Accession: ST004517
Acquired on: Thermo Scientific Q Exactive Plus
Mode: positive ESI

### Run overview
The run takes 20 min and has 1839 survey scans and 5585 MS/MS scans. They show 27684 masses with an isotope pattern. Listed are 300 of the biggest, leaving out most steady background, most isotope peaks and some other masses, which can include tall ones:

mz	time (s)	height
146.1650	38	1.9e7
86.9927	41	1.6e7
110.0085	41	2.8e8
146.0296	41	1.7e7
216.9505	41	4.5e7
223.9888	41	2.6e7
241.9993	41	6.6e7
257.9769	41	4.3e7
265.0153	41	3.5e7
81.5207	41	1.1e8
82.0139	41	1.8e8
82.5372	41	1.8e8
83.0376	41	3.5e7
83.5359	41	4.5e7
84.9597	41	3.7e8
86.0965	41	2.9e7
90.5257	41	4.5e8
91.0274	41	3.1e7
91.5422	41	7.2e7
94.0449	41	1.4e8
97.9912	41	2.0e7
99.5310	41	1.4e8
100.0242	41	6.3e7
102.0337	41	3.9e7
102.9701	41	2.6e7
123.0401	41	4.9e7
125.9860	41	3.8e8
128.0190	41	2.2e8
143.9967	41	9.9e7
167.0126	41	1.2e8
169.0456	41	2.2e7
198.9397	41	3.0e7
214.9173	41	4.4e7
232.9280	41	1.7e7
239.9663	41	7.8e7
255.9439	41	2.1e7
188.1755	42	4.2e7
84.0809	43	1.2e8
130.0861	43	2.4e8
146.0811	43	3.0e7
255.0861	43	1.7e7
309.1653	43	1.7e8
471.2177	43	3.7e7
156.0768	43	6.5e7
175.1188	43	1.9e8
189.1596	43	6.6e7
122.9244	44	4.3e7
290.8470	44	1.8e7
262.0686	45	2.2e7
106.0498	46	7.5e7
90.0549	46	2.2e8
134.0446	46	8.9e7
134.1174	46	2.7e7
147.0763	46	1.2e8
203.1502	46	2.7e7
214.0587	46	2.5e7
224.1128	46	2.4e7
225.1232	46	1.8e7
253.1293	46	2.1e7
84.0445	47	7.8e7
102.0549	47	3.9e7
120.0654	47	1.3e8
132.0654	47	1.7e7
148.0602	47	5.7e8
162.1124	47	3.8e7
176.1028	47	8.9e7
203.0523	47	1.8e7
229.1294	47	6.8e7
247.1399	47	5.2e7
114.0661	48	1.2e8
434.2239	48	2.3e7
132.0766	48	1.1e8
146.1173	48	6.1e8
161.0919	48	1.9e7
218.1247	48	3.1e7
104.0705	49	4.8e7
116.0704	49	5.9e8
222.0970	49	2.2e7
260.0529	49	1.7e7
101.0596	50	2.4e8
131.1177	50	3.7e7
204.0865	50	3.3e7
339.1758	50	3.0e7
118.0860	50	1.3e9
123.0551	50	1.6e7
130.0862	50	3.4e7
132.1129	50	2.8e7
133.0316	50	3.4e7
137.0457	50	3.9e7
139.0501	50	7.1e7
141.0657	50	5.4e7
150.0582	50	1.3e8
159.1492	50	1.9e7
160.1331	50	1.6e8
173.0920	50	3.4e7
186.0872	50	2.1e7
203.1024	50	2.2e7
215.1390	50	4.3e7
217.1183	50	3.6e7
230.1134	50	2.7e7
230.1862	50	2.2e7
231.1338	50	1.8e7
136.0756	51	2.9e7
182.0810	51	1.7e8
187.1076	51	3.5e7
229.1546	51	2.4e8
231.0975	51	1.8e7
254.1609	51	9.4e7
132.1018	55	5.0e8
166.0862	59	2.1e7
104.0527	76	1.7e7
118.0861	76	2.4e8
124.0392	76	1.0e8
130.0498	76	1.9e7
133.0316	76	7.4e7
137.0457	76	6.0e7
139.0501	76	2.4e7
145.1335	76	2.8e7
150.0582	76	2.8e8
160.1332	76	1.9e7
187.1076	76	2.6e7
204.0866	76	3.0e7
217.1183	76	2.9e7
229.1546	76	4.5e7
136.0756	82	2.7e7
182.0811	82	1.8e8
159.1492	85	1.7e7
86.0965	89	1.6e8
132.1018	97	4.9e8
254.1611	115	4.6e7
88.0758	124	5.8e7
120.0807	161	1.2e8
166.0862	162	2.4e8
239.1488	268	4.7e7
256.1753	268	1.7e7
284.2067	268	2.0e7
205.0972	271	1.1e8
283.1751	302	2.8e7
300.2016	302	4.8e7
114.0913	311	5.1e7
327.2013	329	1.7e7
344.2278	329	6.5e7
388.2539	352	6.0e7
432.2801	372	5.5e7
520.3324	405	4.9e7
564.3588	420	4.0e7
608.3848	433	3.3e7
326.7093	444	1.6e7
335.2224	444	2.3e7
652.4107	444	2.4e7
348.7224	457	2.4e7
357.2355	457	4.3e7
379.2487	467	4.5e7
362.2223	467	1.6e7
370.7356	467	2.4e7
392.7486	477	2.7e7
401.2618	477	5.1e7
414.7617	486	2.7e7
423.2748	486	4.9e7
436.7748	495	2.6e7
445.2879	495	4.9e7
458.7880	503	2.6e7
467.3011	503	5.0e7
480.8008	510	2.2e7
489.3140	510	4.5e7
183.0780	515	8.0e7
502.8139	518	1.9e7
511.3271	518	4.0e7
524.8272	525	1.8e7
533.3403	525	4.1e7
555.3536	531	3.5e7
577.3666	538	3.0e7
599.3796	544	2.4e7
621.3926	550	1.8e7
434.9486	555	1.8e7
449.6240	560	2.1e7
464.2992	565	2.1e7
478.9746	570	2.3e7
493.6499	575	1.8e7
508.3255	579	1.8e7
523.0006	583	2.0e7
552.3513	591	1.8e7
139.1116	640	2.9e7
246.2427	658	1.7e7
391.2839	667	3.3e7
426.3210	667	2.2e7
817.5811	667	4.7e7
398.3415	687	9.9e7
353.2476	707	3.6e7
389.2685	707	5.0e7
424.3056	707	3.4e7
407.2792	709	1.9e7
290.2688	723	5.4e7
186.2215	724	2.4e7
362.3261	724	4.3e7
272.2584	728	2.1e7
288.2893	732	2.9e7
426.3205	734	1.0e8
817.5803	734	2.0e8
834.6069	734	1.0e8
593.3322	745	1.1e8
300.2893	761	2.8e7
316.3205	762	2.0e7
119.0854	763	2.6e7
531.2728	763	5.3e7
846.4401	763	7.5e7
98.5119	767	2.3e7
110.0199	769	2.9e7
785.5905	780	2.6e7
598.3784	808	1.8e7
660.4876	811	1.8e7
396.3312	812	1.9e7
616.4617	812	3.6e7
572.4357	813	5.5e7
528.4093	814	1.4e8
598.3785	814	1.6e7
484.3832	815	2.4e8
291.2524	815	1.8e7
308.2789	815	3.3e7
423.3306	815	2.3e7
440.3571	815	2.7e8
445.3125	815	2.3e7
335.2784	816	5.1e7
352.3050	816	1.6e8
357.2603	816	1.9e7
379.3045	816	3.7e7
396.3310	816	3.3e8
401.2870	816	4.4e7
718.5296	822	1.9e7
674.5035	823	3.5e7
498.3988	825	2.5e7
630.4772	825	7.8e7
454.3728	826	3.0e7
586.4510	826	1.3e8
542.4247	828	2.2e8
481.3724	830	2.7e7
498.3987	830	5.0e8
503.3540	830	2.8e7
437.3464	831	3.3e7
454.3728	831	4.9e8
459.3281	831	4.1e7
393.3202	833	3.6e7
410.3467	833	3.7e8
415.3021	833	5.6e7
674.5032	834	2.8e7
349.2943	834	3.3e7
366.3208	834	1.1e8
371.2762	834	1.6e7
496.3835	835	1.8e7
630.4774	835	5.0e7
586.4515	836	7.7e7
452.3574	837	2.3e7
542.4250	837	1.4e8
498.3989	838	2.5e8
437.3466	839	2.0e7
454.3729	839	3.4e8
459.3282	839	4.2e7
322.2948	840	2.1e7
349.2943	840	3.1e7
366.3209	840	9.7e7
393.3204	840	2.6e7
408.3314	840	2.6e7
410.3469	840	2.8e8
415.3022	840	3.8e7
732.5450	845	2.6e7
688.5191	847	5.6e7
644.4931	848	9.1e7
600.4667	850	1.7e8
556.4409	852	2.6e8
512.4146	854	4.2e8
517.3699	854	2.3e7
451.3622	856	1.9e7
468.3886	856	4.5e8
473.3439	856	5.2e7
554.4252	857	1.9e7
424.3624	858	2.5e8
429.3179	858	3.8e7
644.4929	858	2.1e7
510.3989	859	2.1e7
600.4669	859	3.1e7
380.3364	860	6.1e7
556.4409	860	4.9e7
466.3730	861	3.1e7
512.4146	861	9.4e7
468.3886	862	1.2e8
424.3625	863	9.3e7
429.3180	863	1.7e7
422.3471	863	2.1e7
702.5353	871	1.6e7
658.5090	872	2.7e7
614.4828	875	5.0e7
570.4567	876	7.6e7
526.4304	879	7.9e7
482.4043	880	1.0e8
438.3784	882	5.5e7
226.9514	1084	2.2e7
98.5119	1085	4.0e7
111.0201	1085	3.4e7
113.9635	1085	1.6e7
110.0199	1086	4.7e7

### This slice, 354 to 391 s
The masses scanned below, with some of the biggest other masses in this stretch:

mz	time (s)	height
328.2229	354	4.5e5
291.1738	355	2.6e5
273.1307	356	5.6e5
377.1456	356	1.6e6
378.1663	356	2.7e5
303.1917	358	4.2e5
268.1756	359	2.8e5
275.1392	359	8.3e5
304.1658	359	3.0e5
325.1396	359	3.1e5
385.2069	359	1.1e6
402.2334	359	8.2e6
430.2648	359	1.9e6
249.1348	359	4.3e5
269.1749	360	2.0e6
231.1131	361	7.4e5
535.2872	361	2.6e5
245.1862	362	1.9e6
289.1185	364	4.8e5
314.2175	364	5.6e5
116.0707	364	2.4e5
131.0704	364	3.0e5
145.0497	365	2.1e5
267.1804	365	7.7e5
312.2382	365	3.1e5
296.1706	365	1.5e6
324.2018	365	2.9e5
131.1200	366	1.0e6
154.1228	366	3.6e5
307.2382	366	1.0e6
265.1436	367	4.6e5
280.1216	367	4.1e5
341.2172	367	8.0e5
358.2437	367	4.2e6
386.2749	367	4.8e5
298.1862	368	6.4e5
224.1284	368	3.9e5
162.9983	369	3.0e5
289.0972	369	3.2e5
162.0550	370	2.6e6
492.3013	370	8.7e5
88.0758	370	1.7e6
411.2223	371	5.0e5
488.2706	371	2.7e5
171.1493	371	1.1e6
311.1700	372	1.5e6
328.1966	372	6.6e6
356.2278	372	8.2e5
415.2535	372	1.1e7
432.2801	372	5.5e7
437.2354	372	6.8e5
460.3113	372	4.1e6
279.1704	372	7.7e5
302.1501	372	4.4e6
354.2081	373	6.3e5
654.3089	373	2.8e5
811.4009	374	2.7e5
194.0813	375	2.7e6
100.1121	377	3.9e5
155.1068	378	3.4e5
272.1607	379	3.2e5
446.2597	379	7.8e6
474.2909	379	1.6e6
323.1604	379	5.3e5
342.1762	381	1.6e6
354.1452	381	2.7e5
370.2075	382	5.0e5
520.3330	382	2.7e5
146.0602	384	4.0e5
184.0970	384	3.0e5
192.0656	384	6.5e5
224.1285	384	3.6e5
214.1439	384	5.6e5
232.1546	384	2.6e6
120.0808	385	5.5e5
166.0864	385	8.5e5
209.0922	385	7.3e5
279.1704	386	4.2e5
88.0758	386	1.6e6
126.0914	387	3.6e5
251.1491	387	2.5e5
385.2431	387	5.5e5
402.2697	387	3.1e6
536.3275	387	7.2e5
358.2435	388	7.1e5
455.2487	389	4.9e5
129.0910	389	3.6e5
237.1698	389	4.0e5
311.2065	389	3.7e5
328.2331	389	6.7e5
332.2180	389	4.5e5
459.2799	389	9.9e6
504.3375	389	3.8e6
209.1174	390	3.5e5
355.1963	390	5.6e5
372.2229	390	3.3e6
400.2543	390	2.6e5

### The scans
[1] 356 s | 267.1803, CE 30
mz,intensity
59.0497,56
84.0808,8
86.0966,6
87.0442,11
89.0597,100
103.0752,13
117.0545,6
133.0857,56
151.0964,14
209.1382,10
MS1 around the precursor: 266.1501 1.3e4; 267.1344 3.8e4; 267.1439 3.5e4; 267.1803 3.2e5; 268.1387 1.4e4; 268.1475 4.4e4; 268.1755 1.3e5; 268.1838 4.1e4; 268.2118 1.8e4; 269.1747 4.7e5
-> Likely formula C12H26O6 ([M+H]+, ion C12H27O6+). Confidence 0.97. Likely class: Organooxygen compounds.
Annotated peaks: m/z 59.0497 C3H7O+ | m/z 87.0442 C4H7O2+ | m/z 89.0597 C4H9O2+ (loss of C8H18O4) | m/z 103.0752 C5H11O2+ (loss of C7H16O4) | m/z 117.0545 C5H9O3+ | m/z 151.0964 C6H15O4+ (loss of C6H12O2) | m/z 209.1382 C9H21O5+ (loss of C3H6O)
Chance of each structure for C12H26O6 [M+H]+: CC(O)COCCOCCOCCOCC(C)O 0.08 | CC(CO)OCCOCCOCCOC(C)CO 0.05 | OCCCOCCOCCOCCOCCCO 0.05 | CC(CO)OCC(C)OCCOCCOCCO (in silico) 0.04 | CC(O)COC(C)COCCOCCOCCO (in silico) 0.03 | something else 0.75

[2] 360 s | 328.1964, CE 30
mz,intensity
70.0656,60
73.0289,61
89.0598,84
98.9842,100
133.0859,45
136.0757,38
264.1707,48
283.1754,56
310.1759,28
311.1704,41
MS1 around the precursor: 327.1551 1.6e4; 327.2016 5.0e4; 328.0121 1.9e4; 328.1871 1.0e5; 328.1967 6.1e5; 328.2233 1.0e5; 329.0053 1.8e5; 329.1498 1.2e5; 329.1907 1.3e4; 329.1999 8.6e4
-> The ion is C13H30NO8+. Confidence 0.97.
Annotated peaks: m/z 73.0289 C3H5O2+ | m/z 89.0598 C4H9O2+ | m/z 283.1754 C12H27O7+ (loss of CH3NO) | m/z 311.1704 C13H27O8+ (loss of NH3)

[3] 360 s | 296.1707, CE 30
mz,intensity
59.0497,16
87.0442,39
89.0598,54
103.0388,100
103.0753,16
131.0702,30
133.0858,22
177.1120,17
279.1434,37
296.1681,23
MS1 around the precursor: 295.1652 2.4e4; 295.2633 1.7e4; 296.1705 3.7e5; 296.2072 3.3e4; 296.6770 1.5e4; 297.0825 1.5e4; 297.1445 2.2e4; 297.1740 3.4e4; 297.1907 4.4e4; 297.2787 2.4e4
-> Best ion formula, uncertain: C12H26NO7+. Confidence 0.75.
Annotated peaks: m/z 59.0497 C3H7O+ | m/z 87.0442 C4H7O2+ | m/z 89.0598 C4H9O2+ | m/z 103.0388 C4H7O3+ (loss of C8H19NO4) | m/z 103.0753 C5H11O2+ (loss of C7H15NO5) | m/z 131.0702 C6H11O3+ (loss of C6H15NO4) | m/z 177.1120 C8H17O4+ (loss of C4H9NO3) | m/z 279.1434 C12H23O7+ (loss of NH3) | m/z 296.1681 C12H26NO7+ precursor

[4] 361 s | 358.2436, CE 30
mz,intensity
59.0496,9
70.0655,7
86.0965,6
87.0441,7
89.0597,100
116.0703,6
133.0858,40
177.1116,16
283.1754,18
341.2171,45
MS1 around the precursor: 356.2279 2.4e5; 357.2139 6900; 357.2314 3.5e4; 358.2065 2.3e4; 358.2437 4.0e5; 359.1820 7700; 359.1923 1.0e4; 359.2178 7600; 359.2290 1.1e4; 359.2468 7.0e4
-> Likely formula C15H32O8 ([M+NH4]+, ion C15H36NO8+). Confidence 0.96. Likely class: Organooxygen compounds.
Annotated peaks: m/z 59.0496 C3H7O+ | m/z 87.0441 C4H7O2+ | m/z 89.0597 C4H9O2+ | m/z 177.1116 C8H17O4+ | m/z 283.1754 C12H27O7+ (loss of C3H9NO) | m/z 341.2171 C15H33O8+ (loss of NH3)

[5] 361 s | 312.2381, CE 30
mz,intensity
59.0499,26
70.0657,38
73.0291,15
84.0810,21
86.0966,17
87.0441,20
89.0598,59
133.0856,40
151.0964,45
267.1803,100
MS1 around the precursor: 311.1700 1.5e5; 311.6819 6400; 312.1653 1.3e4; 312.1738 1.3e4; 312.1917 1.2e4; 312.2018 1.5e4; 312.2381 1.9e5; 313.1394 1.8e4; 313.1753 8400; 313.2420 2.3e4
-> Best ion formula, uncertain: C14H34NO6+. Confidence 0.67.
Annotated peaks: m/z 59.0499 C3H7O+ | m/z 73.0291 C3H5O2+ | m/z 87.0441 C4H7O2+ | m/z 89.0598 C4H9O2+ | m/z 151.0964 C6H15O4+ (loss of C8H19NO2) | m/z 267.1803 C12H27O6+ (loss of C2H7N)

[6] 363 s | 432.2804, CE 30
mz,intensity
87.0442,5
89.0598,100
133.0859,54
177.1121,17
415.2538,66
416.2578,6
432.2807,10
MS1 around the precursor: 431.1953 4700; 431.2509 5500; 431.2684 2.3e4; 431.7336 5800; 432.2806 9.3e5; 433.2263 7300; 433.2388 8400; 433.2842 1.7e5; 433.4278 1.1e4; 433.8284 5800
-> Likely Nonaethylene glycol, OCCOCCOCCOCCOCCOCCOCCOCCOCCO (C18H38O10, [M+NH4]+). Confidence 0.87. Likely class: Organooxygen compounds.
Annotated peaks: m/z 87.0442 C4H7O2+ | m/z 89.0598 C4H9O2+ (piece *CCOCCO) | m/z 177.1121 C8H17O4+ (piece *CCOCCOCCOCCO) | m/z 415.2538 C18H39O10+ (loss of NH3) | m/z 432.2807 C18H42NO10+ precursor
Chance of each structure for C18H38O10 [M+NH4]+: Nonaethylene glycol, OCCOCCOCCOCCOCCOCCOCCOCCOCCO 0.87 | something else 0.13

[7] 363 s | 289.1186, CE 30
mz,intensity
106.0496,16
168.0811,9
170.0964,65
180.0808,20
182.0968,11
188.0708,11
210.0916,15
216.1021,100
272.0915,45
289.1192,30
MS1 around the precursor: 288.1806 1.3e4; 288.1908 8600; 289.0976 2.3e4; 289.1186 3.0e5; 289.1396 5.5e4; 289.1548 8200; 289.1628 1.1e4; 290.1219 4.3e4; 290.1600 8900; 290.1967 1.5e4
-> Tentatively O=C(O)CCC1NC(C(=O)O)Cc2c1[nH]c1ccccc21 (C15H16N2O4, [M+H]+). Confidence 0.58. Likely class: Harmala alkaloids.
Annotated peaks: m/z 106.0496 C3H8NO3+ (loss of C12H9NO) | m/z 168.0811 C12H10N+ (loss of C3H7NO4) | m/z 170.0964 C12H12N+ (loss of C3H5NO4) | m/z 180.0808 C13H10N+ (loss of C2H7NO4) | m/z 182.0968 C13H12N+ (loss of C2H5NO4) | m/z 188.0708 C11H10NO2+ (loss of C4H7NO2) | m/z 210.0916 C14H12NO+ (loss of CH5NO3) | m/z 216.1021 C13H14NO2+ (loss of C2H3NO2) | m/z 272.0915 C15H14NO4+ (loss of NH3) | m/z 289.1192 C15H17N2O4+ precursor
Chance of each structure for C15H16N2O4 [M+H]+: O=C(O)CCC1NC(C(=O)O)Cc2c1[nH]c1ccccc21 0.58 | O=C(O)CCC1(C(=O)O)NCCc2c1[nH]c1ccccc21 0.04 | something else 0.38

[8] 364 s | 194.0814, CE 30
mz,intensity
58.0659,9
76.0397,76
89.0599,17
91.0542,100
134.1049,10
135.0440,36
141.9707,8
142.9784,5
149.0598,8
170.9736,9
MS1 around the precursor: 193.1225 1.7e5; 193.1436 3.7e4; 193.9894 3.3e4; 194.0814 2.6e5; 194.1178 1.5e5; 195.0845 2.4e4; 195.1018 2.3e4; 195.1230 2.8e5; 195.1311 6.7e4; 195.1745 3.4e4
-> Phenylacetylglycine, O=C(O)CNC(=O)Cc1ccccc1; C10H11NO3, [M+H]+. No standard was run. Confidence 0.91. Likely class: Carboxylic acids and derivatives.
Annotated peaks: m/z 58.0659 C3H8N+ (loss of C7H4O3) | m/z 76.0397 C2H6NO2+ (loss of C8H6O) | m/z 89.0599 C4H9O2+ (loss of C6H3NO) | m/z 91.0542 C7H7+ benzyl/tropylium | m/z 135.0440 C8H7O2+ (loss of C2H5NO) | m/z 149.0598 C9H9O2+ (loss of CH3NO)
Chance of each structure for C10H11NO3 [M+H]+: Phenylacetylglycine, O=C(O)CNC(=O)Cc1ccccc1 0.91 | something else 0.09

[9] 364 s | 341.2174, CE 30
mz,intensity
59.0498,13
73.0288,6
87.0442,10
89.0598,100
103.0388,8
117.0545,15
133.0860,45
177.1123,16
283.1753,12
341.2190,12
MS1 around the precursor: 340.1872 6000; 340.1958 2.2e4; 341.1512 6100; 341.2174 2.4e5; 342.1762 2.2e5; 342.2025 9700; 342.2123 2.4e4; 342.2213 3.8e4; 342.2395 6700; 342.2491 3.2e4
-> Appears at about the same time as scan 4, and the two masses fit one molecule, C15H32O8, as [M+NH4]+ there and [M+H]+ here. That would make the ion C15H33O8+.
Annotated peaks: m/z 59.0498 C3H7O+ | m/z 73.0288 C3H5O2+ | m/z 87.0442 C4H7O2+ | m/z 89.0598 C4H9O2+ | m/z 103.0388 C4H7O3+ | m/z 117.0545 C5H9O3+ | m/z 177.1123 C8H17O4+ (loss of C7H16O4) | m/z 283.1753 C12H27O7+ (loss of C3H6O) | m/z 341.2190 C15H33O8+ precursor
Chance of each structure for C15H32O8 [M+H]+: CC(O)COCCOCCOCCOCCOCCOCCO 0.13 | OCCCOCCOCCOCCOCCOCCOCCO 0.09 | COCCOCCOCCOCCOCCOCCOCCO 0.08 | CC(CO)OCCOCCOCCOCCOCCOCCO (in silico) 0.06 | something else 0.64

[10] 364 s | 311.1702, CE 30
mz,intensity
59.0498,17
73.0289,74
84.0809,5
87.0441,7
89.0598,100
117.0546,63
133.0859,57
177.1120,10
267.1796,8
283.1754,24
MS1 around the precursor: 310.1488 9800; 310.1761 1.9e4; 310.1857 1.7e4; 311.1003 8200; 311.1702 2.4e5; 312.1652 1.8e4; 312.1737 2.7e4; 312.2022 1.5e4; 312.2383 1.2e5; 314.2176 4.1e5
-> Elutes with scan 2, whose fragments include this mass, so it may be a piece formed before the scan. Without that clue: Likely formula C13H26O8 ([M+H]+, ion C13H27O8+). Confidence 0.94.
Annotated peaks: m/z 59.0498 C3H7O+ | m/z 73.0289 C3H5O2+ | m/z 87.0441 C4H7O2+ | m/z 89.0598 C4H9O2+ | m/z 117.0546 C5H9O3+ (loss of C8H18O5) | m/z 177.1120 C8H17O4+ (loss of C5H10O4) | m/z 267.1796 C12H27O6+ (loss of CO2) | m/z 283.1754 C12H27O7+ (loss of CO)
Chance of each structure for C13H26O8 [M+H]+: O=COCCOCCOCCOCCOCCOCCO 0.19 | something else 0.81

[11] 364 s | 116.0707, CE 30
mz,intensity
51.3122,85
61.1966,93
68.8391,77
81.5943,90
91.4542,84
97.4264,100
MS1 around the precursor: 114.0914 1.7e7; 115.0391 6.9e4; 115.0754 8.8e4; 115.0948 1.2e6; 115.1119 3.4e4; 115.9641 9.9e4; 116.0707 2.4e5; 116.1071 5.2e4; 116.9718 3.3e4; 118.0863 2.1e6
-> Best ion formula, uncertain: C5H10NO2+. This scan alone may not settle the call. Some main peaks are unassigned, so the spectrum may be mixed. The spectrum may be mixed.

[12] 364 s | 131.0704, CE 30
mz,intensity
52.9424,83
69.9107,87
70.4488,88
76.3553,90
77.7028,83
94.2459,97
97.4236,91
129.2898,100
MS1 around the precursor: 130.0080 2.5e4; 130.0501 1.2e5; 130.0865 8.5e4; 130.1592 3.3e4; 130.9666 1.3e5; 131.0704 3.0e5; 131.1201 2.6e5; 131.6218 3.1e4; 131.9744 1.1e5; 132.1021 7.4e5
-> Best ion formula, uncertain: C6H11O3+. Possibly formed in the source. Some main peaks are unassigned, so the spectrum may be mixed. The spectrum may be mixed.

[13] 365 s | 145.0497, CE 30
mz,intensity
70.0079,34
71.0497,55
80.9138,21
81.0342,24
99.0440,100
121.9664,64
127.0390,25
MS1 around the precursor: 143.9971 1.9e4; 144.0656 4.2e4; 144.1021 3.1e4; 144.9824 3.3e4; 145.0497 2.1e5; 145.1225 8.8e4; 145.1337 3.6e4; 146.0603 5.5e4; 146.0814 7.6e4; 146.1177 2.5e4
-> The ion is C6H9O4+. Confidence 1.00.
Annotated peaks: m/z 71.0497 C4H7O+ (loss of C2H2O3) | m/z 81.0342 C5H5O+ (loss of CH2O2 + H2O) | m/z 99.0440 C5H7O2+ (loss of CH2O2) | m/z 127.0390 C6H7O3+ (loss of H2O)

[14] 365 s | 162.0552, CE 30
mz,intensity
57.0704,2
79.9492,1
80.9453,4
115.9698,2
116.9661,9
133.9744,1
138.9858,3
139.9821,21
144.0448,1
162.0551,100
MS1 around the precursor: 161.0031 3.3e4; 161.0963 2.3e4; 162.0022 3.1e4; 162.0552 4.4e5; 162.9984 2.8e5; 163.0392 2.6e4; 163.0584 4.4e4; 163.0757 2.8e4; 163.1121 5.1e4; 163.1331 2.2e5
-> Best ion formula, uncertain: C9H8NO2+. This spectrum alone may not be enough to confirm it.

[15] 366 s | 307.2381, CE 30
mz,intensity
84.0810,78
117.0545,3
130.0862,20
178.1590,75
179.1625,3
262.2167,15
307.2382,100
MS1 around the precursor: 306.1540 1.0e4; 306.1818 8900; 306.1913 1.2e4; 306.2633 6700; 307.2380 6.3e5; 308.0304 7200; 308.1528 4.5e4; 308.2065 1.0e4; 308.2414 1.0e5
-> The ion is C18H31N2O2+. Confidence 0.98. Likely class: Carboxylic acids and derivatives.
Annotated peaks: m/z 84.0810 C5H10N+ | m/z 130.0862 C6H12NO2+ (loss of C12H19N) | m/z 178.1590 C12H20N+ (loss of C6H11NO2) | m/z 262.2167 C17H28NO+ (loss of CH3NO) | m/z 307.2382 C18H31N2O2+ precursor

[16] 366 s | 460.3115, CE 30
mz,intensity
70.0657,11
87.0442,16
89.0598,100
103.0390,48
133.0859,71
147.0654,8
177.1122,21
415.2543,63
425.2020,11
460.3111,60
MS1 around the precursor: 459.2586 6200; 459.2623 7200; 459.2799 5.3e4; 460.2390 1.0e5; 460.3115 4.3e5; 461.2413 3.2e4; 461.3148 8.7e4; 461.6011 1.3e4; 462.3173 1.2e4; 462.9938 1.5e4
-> Tentatively PEG-10EO, CCOCCOCCOCCOCCOCCOCCOCCOCCOCCO (C20H42O10, [M+NH4]+). Confidence 0.53. Likely class: Organooxygen compounds.
Annotated peaks: m/z 87.0442 C4H7O2+ | m/z 89.0598 C4H9O2+ | m/z 103.0390 C4H7O3+ | m/z 147.0654 C6H11O4+ | m/z 177.1122 C8H17O4+ | m/z 415.2543 C18H39O10+ (loss of C2H7N) | m/z 460.3111 C20H46NO10+ precursor
Chance of each structure for C20H42O10 [M+NH4]+: PEG-10EO, CCOCCOCCOCCOCCOCCOCCOCCOCCOCCO 0.53 | something else 0.47

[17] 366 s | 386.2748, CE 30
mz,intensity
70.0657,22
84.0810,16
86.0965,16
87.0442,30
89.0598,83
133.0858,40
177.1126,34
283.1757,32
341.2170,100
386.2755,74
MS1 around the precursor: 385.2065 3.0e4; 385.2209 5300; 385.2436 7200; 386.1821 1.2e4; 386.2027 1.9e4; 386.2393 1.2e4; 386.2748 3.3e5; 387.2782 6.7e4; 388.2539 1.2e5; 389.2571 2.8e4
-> Best ion formula, uncertain: C17H40NO8+. This spectrum alone may not be enough to confirm it. Confidence 0.58.
Annotated peaks: m/z 87.0442 C4H7O2+ | m/z 89.0598 C4H9O2+ | m/z 177.1126 C8H17O4+ | m/z 283.1757 C12H27O7+ (loss of C5H13NO) | m/z 341.2170 C15H33O8+ (loss of C2H7N) | m/z 386.2755 C17H40NO8+ precursor

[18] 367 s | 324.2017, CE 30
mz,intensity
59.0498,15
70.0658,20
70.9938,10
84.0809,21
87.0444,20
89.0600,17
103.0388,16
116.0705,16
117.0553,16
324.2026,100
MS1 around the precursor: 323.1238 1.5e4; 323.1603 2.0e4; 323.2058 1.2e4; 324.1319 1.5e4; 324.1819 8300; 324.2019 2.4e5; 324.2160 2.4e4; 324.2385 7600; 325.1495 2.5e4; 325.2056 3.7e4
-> Best ion formula, uncertain: C14H30NO7+. This ion alone may not settle the call. Confidence 0.78.
Annotated peaks: m/z 59.0498 C3H7O+ | m/z 70.0658 C4H8N+ | m/z 84.0809 C5H10N+ | m/z 87.0444 C4H7O2+ | m/z 89.0600 C4H9O2+ | m/z 103.0388 C4H7O3+ | m/z 116.0705 C5H10NO2+ | m/z 117.0553 C5H9O3+ | m/z 324.2026 C14H30NO7+ precursor

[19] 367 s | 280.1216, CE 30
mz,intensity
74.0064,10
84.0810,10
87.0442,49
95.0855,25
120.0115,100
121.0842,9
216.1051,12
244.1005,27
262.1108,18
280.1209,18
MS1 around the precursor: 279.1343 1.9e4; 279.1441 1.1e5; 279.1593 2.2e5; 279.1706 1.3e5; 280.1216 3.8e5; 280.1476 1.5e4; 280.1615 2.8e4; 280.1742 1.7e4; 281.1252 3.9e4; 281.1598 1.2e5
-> Likely formula C11H21NO5S ([M+H]+, ion C11H22NO5S+). Confidence 0.95. Likely class: Carboxylic acids and derivatives.
Annotated peaks: m/z 74.0064 C2H4NS+ | m/z 84.0810 C5H10N+ (loss of C6H12O5S) | m/z 87.0442 C4H7O2+ (loss of C7H15NO3S) | m/z 95.0855 C7H11+ (loss of C4H11NO5S) | m/z 120.0115 C3H6NO2S+ (loss of C8H16O3) | m/z 216.1051 C10H18NO2S+ (loss of CH2O2 + H2O) | m/z 244.1005 C11H18NO3S+ (loss of 2 H2O) | m/z 262.1108 C11H20NO4S+ (loss of H2O) | m/z 280.1209 C11H22NO5S+ precursor
Chance of each structure for C11H21NO5S [M+H]+: CCCCCC(O)C(SCC(N)C(=O)O)C(=O)O (in silico) 0.15 | something else 0.85

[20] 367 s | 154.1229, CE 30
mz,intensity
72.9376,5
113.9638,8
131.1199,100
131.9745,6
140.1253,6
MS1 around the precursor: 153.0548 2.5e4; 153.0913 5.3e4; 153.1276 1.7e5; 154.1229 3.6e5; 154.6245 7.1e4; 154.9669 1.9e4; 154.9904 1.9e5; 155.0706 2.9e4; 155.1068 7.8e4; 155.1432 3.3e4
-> Best ion formula, uncertain: C9H16NO+. Some main peaks are unassigned, so the spectrum may be mixed.

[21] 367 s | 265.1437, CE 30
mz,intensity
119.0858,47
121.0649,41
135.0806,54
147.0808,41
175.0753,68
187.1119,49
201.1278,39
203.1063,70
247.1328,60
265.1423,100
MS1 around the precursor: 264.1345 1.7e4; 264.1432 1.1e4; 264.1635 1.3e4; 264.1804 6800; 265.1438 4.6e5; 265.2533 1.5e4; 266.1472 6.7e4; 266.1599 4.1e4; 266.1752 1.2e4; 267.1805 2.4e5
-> Losses from the precursor: H2O to 247.1328, CH2O2 + H2O to 201.1278, C6H10O4 to 119.0858. Low-mass fragments fit 135.0806 C9H11O+, 121.0649 C8H9O+, 119.0858 C9H11+.

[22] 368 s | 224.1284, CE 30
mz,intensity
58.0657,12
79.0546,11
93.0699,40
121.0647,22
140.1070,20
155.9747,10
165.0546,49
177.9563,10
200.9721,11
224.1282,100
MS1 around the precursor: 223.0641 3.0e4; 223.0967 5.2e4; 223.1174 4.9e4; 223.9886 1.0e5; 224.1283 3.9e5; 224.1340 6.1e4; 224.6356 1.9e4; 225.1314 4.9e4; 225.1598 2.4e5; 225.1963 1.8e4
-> The ion is C12H18NO3+. Confidence 1.00.
Annotated peaks: m/z 58.0657 C3H8N+ (loss of C9H10O3) | m/z 79.0546 C6H7+ (loss of C6H11NO3) | m/z 93.0699 C7H9+ (loss of C5H9NO3) | m/z 121.0647 C8H9O+ (loss of C4H9NO2) | m/z 140.1070 C8H14NO+ (loss of C4H4O2) | m/z 165.0546 C9H9O3+ (loss of C3H9N) | m/z 224.1282 C12H18NO3+ precursor

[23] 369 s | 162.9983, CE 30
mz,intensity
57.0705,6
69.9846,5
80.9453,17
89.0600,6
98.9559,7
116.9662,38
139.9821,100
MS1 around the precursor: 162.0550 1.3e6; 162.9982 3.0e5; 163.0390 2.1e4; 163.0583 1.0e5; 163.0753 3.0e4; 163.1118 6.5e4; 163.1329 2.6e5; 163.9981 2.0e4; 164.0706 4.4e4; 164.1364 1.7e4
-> Likely inorganic or metal-containing ion. Confidence 0.80. The spectrum may be mixed.

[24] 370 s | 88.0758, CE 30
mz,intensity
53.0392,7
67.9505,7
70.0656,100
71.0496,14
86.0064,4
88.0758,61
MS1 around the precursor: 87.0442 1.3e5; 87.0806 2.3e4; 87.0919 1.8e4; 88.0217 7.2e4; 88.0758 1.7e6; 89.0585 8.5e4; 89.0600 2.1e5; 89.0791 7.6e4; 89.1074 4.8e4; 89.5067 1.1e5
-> Likely formula C4H9NO ([M+H]+, ion C4H10NO+). Confidence 0.94.
Annotated peaks: m/z 53.0392 C4H5+ (loss of H2O + NH3) | m/z 70.0656 C4H8N+ (loss of H2O) | m/z 71.0496 C4H7O+ (loss of NH3) | m/z 88.0758 C4H10NO+ precursor
Chance of each structure for C4H9NO [M+H]+: 3-iminobutan-2-ol, CC(=N)C(C)O 0.13 | 4-iminobutan-2-ol, CC(O)CC=N 0.08 | 4-iminobutan-1-ol, N=CCCCO 0.05 | something else 0.74

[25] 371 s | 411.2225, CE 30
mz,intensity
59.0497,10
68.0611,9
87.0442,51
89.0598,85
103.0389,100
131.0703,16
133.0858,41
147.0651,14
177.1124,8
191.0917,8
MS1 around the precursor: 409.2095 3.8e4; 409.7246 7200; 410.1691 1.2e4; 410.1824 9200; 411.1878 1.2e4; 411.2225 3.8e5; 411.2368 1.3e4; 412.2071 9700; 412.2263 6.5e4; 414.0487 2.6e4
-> Likely formula C18H34O10 ([M+H]+, ion C18H35O10+). Confidence 0.91.
Annotated peaks: m/z 59.0497 C3H7O+ | m/z 87.0442 C4H7O2+ | m/z 89.0598 C4H9O2+ | m/z 103.0389 C4H7O3+ | m/z 131.0703 C6H11O3+ | m/z 147.0651 C6H11O4+ | m/z 177.1124 C8H17O4+ | m/z 191.0917 C8H15O5+
Chance of each structure for C18H34O10 [M+H]+: O=C1COCCOCCOCCOCCOCCOCCOCCOCCO1 (in silico) 0.15 | something else 0.85

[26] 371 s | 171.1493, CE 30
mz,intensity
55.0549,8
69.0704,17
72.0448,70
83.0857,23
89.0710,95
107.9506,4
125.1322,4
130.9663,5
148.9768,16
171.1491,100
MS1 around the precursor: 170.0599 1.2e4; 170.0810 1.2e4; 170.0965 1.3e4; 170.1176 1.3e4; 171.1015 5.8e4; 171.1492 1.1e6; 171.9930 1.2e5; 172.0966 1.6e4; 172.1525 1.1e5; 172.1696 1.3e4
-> Likely formula C9H18N2O ([M+H]+, ion C9H19N2O+). Confidence 0.89.
Annotated peaks: m/z 55.0549 C4H7+ (loss of C5H12N2O) | m/z 69.0704 C5H9+ (loss of C4H10N2O) | m/z 72.0448 C3H6NO+ (loss of C6H13N) | m/z 83.0857 C6H11+ (loss of C3H8N2O) | m/z 89.0710 C3H9N2O+ (loss of C6H10) | m/z 171.1491 C9H19N2O+ precursor
Chance of each structure for C9H18N2O [M+H]+: 3-Cyclohexyl-1,1-dimethylurea, CN(C)C(=O)NC1CCCCC1 0.27 | something else 0.73

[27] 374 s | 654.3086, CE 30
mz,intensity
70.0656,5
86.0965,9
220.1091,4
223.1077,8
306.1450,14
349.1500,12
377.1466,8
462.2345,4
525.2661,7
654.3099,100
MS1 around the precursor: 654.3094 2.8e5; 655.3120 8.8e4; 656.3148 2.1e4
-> Losses from the precursor: C5H7NO3 to 525.2661. Low-mass fragments fit 86.0965 C5H12N+, 70.0656 C4H8N+.

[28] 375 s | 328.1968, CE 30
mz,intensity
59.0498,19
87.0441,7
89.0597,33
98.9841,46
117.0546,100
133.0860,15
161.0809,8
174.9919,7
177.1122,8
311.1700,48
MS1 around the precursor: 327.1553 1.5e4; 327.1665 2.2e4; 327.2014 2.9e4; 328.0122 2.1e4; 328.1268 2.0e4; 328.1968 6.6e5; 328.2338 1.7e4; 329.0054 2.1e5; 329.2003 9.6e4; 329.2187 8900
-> Comes out with scan 10, and together they fit one molecule, C13H26O8, as [M+H]+ there and [M+NH4]+ here. So this ion is probably C13H30NO8+.
Annotated peaks: m/z 59.0498 C3H7O+ | m/z 87.0441 C4H7O2+ | m/z 89.0597 C4H9O2+ | m/z 117.0546 C5H9O3+ | m/z 161.0809 C7H13O4+ | m/z 177.1122 C8H17O4+ (loss of C5H13NO4) | m/z 311.1700 C13H27O8+ (loss of NH3)
Chance of each structure for C13H26O8 [M+NH4]+: O=COCCOCCOCCOCCOCCOCCO 0.45 | COC(=O)COCCOCCOCCOCCOCCO 0.11 | something else 0.44

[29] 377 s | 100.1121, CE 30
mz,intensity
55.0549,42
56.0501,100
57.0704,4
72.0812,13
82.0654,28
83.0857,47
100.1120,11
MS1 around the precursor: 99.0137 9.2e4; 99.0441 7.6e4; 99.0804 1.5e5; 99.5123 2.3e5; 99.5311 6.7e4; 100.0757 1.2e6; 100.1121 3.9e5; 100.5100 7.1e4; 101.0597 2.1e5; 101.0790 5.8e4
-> Likely formula C6H13N ([M+H]+, ion C6H14N+). Confidence 0.99.
Annotated peaks: m/z 55.0549 C4H7+ (loss of C2H7N) | m/z 56.0501 C3H6N+ (loss of C3H8) | m/z 57.0704 C4H9+ (loss of C2H5N) | m/z 72.0812 C4H10N+ (loss of C2H4) | m/z 83.0857 C6H11+ (loss of NH3) | m/z 100.1120 C6H14N+ precursor
Chance of each structure for C6H13N [M+H]+: Cyclohexylamine, NC1CCCCC1 0.44 | something else 0.56

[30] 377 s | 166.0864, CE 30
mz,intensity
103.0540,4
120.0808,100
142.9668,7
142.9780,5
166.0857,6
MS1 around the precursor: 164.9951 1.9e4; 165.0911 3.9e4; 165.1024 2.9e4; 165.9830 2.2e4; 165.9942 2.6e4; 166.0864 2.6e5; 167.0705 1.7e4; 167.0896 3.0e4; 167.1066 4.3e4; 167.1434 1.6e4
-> [M+H]+ of C9H11NO2; a weak lead is Phenylalanine, NC(Cc1ccccc1)C(=O)O or something close to it. Confidence 0.58. Likely class: Carboxylic acids and derivatives.
Annotated peaks: m/z 103.0540 C8H7+ (loss of CH5NO2) | m/z 120.0808 C8H10N+ (loss of CH2O2) | m/z 166.0857 C9H12NO2+ precursor
Chance of each structure for C9H11NO2 [M+H]+: Phenylalanine, NC(Cc1ccccc1)C(=O)O 0.46 | something else 0.54

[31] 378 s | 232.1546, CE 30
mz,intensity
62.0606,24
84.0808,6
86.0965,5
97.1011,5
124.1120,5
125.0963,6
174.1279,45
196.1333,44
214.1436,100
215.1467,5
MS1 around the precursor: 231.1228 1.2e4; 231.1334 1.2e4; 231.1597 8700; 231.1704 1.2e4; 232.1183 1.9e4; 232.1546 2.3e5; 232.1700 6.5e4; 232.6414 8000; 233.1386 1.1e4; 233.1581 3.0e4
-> The ion is C11H22NO4+. Confidence 0.99.
Annotated peaks: m/z 62.0606 C2H8NO+ (loss of C9H14O3) | m/z 84.0808 C5H10N+ (loss of C6H12O4) | m/z 86.0965 C5H12N+ (loss of C6H10O4) | m/z 97.1011 C7H13+ (loss of C4H9NO4) | m/z 124.1120 C8H14N+ (loss of C3H8O4) | m/z 125.0963 C8H13O+ (loss of C3H9NO3) | m/z 196.1333 C11H18NO2+ (loss of 2 H2O) | m/z 214.1436 C11H20NO3+ (loss of H2O)

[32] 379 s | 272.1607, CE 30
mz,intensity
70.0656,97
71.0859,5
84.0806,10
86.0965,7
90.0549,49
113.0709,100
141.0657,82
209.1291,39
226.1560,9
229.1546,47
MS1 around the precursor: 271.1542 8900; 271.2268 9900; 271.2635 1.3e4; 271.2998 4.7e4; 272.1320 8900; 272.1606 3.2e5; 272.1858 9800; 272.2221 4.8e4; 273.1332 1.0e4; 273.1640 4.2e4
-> Likely formula C12H21N3O4 ([M+H]+, ion C12H22N3O4+). Confidence 0.96. Likely class: Carboxylic acids and derivatives.
Annotated peaks: m/z 70.0656 C4H8N+ | m/z 71.0859 C5H11+ | m/z 84.0806 C5H10N+ (loss of C7H12N2O4) | m/z 86.0965 C5H12N+ (loss of C7H10N2O4) | m/z 90.0549 C3H8NO2+ (loss of C9H14N2O2) | m/z 113.0709 C5H9N2O+ (loss of C7H13NO3) | m/z 141.0657 C6H9N2O2+ (loss of C6H13NO2) | m/z 209.1291 C11H17N2O2+ (loss of CH5NO2) | m/z 226.1560 C11H20N3O2+ (loss of CH2O2) | m/z 229.1546 C11H21N2O3+ (loss of HNCO)
Chance of each structure for C12H21N3O4 [M+H]+: CCC(C)C(NC(=O)C1CCCN1C(N)=O)C(=O)O (in silico) 0.14 | CC(C)CC(NC(=O)C1CCCN1C(N)=O)C(=O)O (in silico) 0.03 | something else 0.83

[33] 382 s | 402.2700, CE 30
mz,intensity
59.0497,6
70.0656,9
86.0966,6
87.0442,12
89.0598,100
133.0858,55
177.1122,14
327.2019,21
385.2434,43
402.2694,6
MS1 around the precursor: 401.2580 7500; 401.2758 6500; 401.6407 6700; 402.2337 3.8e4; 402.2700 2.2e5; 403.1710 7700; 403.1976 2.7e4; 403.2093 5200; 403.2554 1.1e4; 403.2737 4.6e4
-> Likely formula C17H36O9 ([M+NH4]+, ion C17H40NO9+). Confidence 0.94. Likely class: Organooxygen compounds.
Annotated peaks: m/z 59.0497 C3H7O+ | m/z 87.0442 C4H7O2+ | m/z 89.0598 C4H9O2+ | m/z 177.1122 C8H17O4+ | m/z 327.2019 C14H31O8+ (loss of C3H9NO) | m/z 385.2434 C17H37O9+ (loss of NH3) | m/z 402.2694 C17H40NO9+ precursor
Chance of each structure for C17H36O9 [M+NH4]+: COCCOCCOCCOCCOCCOCCOCCOCCO 0.23 | OCCOCCOCCOCCCOCCOCCOCCOCCO (in silico) 0.06 | OCCOCCOCCCOCCOCCOCCOCCOCCO (in silico) 0.03 | something else 0.68

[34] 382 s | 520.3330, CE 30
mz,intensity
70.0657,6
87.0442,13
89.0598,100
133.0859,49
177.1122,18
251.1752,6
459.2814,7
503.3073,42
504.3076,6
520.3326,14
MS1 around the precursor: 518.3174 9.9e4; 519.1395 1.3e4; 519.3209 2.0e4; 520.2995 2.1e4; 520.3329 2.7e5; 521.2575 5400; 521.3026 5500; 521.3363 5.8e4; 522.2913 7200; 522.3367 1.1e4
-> The ion is C22H50NO12+. Confidence 0.98. Likely class: Organooxygen compounds.
Annotated peaks: m/z 87.0442 C4H7O2+ | m/z 89.0598 C4H9O2+ | m/z 177.1122 C8H17O4+ | m/z 459.2814 C20H43O11+ (loss of C2H7NO) | m/z 503.3073 C22H47O12+ (loss of NH3) | m/z 520.3326 C22H50NO12+ precursor

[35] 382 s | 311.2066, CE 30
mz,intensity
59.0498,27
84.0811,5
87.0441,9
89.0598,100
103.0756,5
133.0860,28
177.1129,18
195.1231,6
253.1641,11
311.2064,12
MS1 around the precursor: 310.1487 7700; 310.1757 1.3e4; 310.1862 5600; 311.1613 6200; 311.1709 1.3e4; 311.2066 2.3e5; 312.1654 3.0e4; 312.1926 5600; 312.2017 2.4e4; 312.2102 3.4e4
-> Likely formula C14H30O7 ([M+H]+, ion C14H31O7+). Confidence 0.97. Likely class: Organooxygen compounds.
Annotated peaks: m/z 59.0498 C3H7O+ | m/z 87.0441 C4H7O2+ | m/z 89.0598 C4H9O2+ | m/z 103.0756 C5H11O2+ | m/z 177.1129 C8H17O4+ (loss of C6H14O3) | m/z 195.1231 C8H19O5+ (loss of C6H12O2) | m/z 253.1641 C11H25O6+ (loss of C3H6O) | m/z 311.2064 C14H31O7+ precursor
Chance of each structure for C14H30O7 [M+H]+: CC(O)COC(C)COCCOCCOCCOCCO (in silico) 0.08 | CC(CO)OCC(C)OCCOCCOCCOCCO (in silico) 0.07 | CC(O)COCCOCCOCCOCCOCC(C)O (in silico) 0.03 | something else 0.82

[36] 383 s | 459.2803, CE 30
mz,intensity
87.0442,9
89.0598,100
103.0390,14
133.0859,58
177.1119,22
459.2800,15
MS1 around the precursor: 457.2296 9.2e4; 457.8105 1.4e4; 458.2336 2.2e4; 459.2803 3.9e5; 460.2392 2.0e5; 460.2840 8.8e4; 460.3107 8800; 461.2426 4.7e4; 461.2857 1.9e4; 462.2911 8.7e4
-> Level 3: C20H42O11 | [M+H]+ | decaethylene glycol or isomer | OCCOCCOCCOCCOCCOCCOCCOCCOCCOCCO. Class: Organic oxygen compounds / Organooxygen compounds.
Annotated peaks: m/z 87.0442 C4H7O2+ | m/z 89.0598 C4H9O2+ | m/z 177.1119 C8H17O4+ | m/z 459.2800 C20H43O11+ precursor

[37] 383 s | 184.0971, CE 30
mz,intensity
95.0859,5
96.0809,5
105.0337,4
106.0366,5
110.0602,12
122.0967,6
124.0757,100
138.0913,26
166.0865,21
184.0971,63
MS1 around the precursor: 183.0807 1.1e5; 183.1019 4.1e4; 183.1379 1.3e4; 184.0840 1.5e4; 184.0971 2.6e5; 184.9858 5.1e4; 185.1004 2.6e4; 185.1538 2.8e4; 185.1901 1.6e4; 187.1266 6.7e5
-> Likely formula C9H13NO3 ([M+H]+, ion C9H14NO3+). Confidence 0.90.
Annotated peaks: m/z 95.0859 C7H11+ (loss of C2H3NO3) | m/z 96.0809 C6H10N+ (loss of C3H4O3) | m/z 105.0337 C7H5O+ | m/z 110.0602 C6H8NO+ (loss of C3H6O2) | m/z 122.0967 C8H12N+ (loss of CH2O3) | m/z 124.0757 C7H10NO+ (loss of C2H4O2) | m/z 138.0913 C8H12NO+ (loss of CH2O2) | m/z 166.0865 C9H12NO2+ (loss of H2O) | m/z 184.0971 C9H14NO3+ precursor
Chance of each structure for C9H13NO3 [M+H]+: CC1(C)OC(=O)C2C(=O)NCCC21 0.07 | O=C(O)CC12CCCN1C(=O)CC2 (in silico) 0.04 | something else 0.89

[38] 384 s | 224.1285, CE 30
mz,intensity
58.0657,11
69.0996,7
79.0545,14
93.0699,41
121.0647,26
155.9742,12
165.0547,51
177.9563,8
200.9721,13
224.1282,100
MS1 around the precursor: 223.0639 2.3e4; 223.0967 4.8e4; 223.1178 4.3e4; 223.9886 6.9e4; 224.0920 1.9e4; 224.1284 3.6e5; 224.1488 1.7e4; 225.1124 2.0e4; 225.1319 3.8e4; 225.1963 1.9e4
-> The ion is C12H18NO3+. Confidence 1.00.
Annotated peaks: m/z 58.0657 C3H8N+ (loss of C9H10O3) | m/z 79.0545 C6H7+ (loss of C6H11NO3) | m/z 93.0699 C7H9+ (loss of C5H9NO3) | m/z 121.0647 C8H9O+ (loss of C4H9NO2) | m/z 165.0547 C9H9O3+ (loss of C3H9N) | m/z 224.1282 C12H18NO3+ precursor

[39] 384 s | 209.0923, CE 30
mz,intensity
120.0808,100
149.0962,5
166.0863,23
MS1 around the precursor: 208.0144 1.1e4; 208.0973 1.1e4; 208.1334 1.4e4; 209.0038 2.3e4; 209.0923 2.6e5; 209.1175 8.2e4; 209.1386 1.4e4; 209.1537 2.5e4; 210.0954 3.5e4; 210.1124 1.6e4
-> Likely N-carbamoylphenylalanine, NC(=O)NC(Cc1ccccc1)C(=O)O (C10H12N2O3, [M+H]+). Confidence 0.74. Likely class: Carboxylic acids and derivatives.
Annotated peaks: m/z 120.0808 C8H10N+ phenylalanine immonium | m/z 166.0863 C9H12NO2+ (loss of HNCO)
Chance of each structure for C10H12N2O3 [M+H]+: N-carbamoylphenylalanine, NC(=O)NC(Cc1ccccc1)C(=O)O 0.74 | something else 0.26

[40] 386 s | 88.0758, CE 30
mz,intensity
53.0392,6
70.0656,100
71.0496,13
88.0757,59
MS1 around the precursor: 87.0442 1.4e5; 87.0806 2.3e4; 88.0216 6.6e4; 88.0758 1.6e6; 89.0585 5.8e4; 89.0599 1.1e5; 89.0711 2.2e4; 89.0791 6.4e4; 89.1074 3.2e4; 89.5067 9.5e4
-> Likely formula C4H9NO ([M+H]+, ion C4H10NO+). Confidence 0.95.
Annotated peaks: m/z 53.0392 C4H5+ (loss of H2O + NH3) | m/z 70.0656 C4H8N+ (loss of H2O) | m/z 71.0496 C4H7O+ (loss of NH3) | m/z 88.0757 C4H10NO+ precursor
Chance of each structure for C4H9NO [M+H]+: 3-iminobutan-2-ol, CC(=N)C(C)O 0.13 | 4-iminobutan-2-ol, CC(O)CC=N 0.08 | 4-iminobutan-1-ol, N=CCCCO 0.05 | something else 0.74

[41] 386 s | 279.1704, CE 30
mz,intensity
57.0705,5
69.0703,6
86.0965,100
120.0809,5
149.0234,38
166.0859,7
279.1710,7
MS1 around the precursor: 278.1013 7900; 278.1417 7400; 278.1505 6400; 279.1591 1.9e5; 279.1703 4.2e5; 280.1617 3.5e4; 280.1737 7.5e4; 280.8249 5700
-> Likely formula C15H22N2O3 ([M+H]+, ion C15H23N2O3+). Confidence 1.00. Likely class: Carboxylic acids and derivatives.
Annotated peaks: m/z 57.0705 C4H9+ | m/z 69.0703 C5H9+ | m/z 86.0965 C5H12N+ (loss of C10H11NO3) | m/z 120.0809 C8H10N+ (loss of C7H13NO3) | m/z 149.0234 C8H5O3+ (loss of C7H18N2) | m/z 166.0859 C9H12NO2+ (loss of C6H11NO) | m/z 279.1710 C15H23N2O3+ precursor
Chance of each structure for C15H22N2O3 [M+H]+: H-Ile-Phe, CCC(C)C(N)C(=O)NC(Cc1ccccc1)C(=O)O 0.17 | H-Leu-Phe-OH, CC(C)CC(N)C(=O)NC(Cc1ccccc1)C(=O)O 0.06 | something else 0.77

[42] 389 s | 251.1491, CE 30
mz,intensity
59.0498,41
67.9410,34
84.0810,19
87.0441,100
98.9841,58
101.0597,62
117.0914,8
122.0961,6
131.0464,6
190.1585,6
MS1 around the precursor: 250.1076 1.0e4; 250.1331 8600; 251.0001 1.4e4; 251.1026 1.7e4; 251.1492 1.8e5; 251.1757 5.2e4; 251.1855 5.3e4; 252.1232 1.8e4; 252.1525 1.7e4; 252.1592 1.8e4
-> Low-mass fragments fit 122.0961 C8H12N+, 117.0914 C6H13O2+, 101.0597 C5H9O2+, 87.0441 C4H7O2+, 84.0810 C5H10N+, 59.0498 C3H7O+.

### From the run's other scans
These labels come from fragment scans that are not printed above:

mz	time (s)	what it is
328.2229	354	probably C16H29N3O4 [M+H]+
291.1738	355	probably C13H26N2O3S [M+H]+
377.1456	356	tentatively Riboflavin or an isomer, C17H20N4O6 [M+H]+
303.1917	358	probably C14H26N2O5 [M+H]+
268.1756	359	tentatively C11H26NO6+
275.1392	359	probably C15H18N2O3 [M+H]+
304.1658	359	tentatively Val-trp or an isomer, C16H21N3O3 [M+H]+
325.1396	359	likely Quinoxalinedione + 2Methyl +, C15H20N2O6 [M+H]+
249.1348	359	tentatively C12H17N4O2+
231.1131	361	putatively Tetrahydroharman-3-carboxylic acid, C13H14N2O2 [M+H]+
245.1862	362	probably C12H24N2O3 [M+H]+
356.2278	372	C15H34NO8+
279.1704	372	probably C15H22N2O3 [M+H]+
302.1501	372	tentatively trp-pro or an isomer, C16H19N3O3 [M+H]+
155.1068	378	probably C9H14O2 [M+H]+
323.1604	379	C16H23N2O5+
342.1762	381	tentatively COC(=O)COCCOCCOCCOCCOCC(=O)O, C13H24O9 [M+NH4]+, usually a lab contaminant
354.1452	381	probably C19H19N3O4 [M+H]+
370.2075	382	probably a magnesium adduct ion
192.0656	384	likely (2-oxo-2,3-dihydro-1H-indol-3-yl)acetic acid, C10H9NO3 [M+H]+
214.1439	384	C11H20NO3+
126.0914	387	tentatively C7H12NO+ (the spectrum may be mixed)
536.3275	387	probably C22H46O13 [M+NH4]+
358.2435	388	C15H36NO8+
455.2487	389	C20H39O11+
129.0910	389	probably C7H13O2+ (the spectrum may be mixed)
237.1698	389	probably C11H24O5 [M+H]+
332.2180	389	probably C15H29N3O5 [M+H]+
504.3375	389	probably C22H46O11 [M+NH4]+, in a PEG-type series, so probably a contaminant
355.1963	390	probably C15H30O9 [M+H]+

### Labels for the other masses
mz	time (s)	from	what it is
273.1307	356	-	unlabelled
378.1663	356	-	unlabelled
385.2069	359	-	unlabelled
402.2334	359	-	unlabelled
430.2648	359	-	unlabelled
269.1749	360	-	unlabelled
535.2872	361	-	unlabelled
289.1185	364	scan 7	tentatively O=C(O)CCC1NC(C(=O)O)Cc2c1[nH]c1ccccc21, C15H16N2O4 [M+H]+
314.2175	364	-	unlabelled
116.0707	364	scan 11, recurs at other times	tentatively C5H10NO2+ (the spectrum may be mixed) (perhaps background, or a peak's tail)
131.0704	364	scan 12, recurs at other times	tentatively C6H11O3+ (the spectrum may be mixed) (perhaps background, or a peak's tail)
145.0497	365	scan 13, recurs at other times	C6H9O4+ (perhaps background, or a peak's tail)
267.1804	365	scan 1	probably C12H26O6 [M+H]+
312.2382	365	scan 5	tentatively C14H34NO6+
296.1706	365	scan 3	tentatively C12H26NO7+
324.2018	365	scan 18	tentatively C14H30NO7+
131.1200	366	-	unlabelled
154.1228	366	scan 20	tentatively C9H16NO+ (the spectrum may be mixed)
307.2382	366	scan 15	C18H31N2O2+
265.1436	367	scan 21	unlabelled
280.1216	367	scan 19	probably C11H21NO5S [M+H]+
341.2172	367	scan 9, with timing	probably [M+H]+ of the molecule that gives 358.2437 (C15H32O8)
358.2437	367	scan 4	probably C15H32O8 [M+NH4]+
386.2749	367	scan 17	tentatively C17H40NO8+
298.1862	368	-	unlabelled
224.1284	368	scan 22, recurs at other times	C12H18NO3+ (perhaps background, or a peak's tail)
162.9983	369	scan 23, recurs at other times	probably an inorganic or metal-containing ion (perhaps background, or a peak's tail)
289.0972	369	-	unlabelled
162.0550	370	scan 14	tentatively C9H8NO2+
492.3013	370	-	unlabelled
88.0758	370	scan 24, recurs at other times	probably C4H9NO [M+H]+ (perhaps background, or a peak's tail)
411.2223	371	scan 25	probably C18H34O10 [M+H]+
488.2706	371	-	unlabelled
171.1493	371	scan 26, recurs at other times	probably C9H18N2O [M+H]+ (perhaps background, or a peak's tail)
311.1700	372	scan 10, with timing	probably [M+H]+ of the molecule that gives 328.1966 (C13H26O8), in a PEG-type series, so probably a contaminant
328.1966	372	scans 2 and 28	probably C13H26O8 [M+NH4]+, in a PEG-type series, so probably a contaminant
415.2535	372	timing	probably [M+H]+ of the molecule that gives 432.2801 (likely Nonaethylene glycol), usually a lab contaminant
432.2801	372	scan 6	likely Nonaethylene glycol, C18H38O10 [M+NH4]+, usually a lab contaminant
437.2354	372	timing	probably [M+Na]+ of the molecule that gives 432.2801 (likely Nonaethylene glycol), usually a lab contaminant
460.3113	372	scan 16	tentatively PEG-10EO, C20H42O10 [M+NH4]+, usually a lab contaminant
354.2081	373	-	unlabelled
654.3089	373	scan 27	unlabelled
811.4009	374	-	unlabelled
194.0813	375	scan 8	Phenylacetylglycine, C10H11NO3 [M+H]+
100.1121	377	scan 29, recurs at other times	probably C6H13N [M+H]+ (perhaps background, or a peak's tail)
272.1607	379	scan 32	probably C12H21N3O4 [M+H]+
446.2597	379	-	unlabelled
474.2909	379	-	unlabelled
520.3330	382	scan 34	C22H50NO12+
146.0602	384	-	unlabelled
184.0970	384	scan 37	probably C9H13NO3 [M+H]+
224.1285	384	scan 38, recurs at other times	C12H18NO3+ (perhaps background, or a peak's tail)
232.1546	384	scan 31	C11H22NO4+
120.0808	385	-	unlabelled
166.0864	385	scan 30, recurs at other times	tentatively Phenylalanine or an isomer, C9H11NO2 [M+H]+ (perhaps background, or a peak's tail)
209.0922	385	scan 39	likely N-carbamoylphenylalanine, C10H12N2O3 [M+H]+
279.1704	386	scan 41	probably C15H22N2O3 [M+H]+
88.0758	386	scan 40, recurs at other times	probably C4H9NO [M+H]+ (perhaps background, or a peak's tail)
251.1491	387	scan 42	unlabelled
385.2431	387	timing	probably [M+H]+ of the molecule that gives 402.2697 (C17H36O9)
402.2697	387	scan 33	probably C17H36O9 [M+NH4]+
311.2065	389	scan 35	probably C14H30O7 [M+H]+
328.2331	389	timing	probably [M+NH4]+ of the molecule that gives 311.2065 (C14H30O7)
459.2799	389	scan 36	tentatively decaethylene glycol or an isomer, C20H42O11 [M+H]+, usually a lab contaminant
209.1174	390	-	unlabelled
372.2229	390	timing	probably [M+NH4]+ of the molecule that gives 355.1963 (C15H30O9)
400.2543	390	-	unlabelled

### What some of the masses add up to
- At 367 s, 2 masses probably come from one molecule, C15H32O8: 358.2437 [M+NH4]+ and 341.2172 [M+H]+.
- At 372 s, 3 masses probably come from one molecule, likely Nonaethylene glycol (C18H38O10), usually a lab contaminant: 432.2801 [M+NH4]+, 415.2535 [M+H]+ and 437.2354 [M+Na]+.
- At 372 s, 2 masses probably come from one molecule, C13H26O8, in a PEG-type series, so probably a contaminant: 328.1966 [M+NH4]+ and 311.1700 [M+H]+.
- At 387 s, 2 masses probably come from one molecule, C17H36O9: 402.2697 [M+NH4]+ and 385.2431 [M+H]+.
- At 389 s, 2 masses probably come from one molecule, C14H30O7: 311.2065 [M+H]+ and 328.2331 [M+NH4]+.
- At 390 s, 2 masses probably come from one molecule, C15H30O9: 355.1963 [M+H]+ and 372.2229 [M+NH4]+.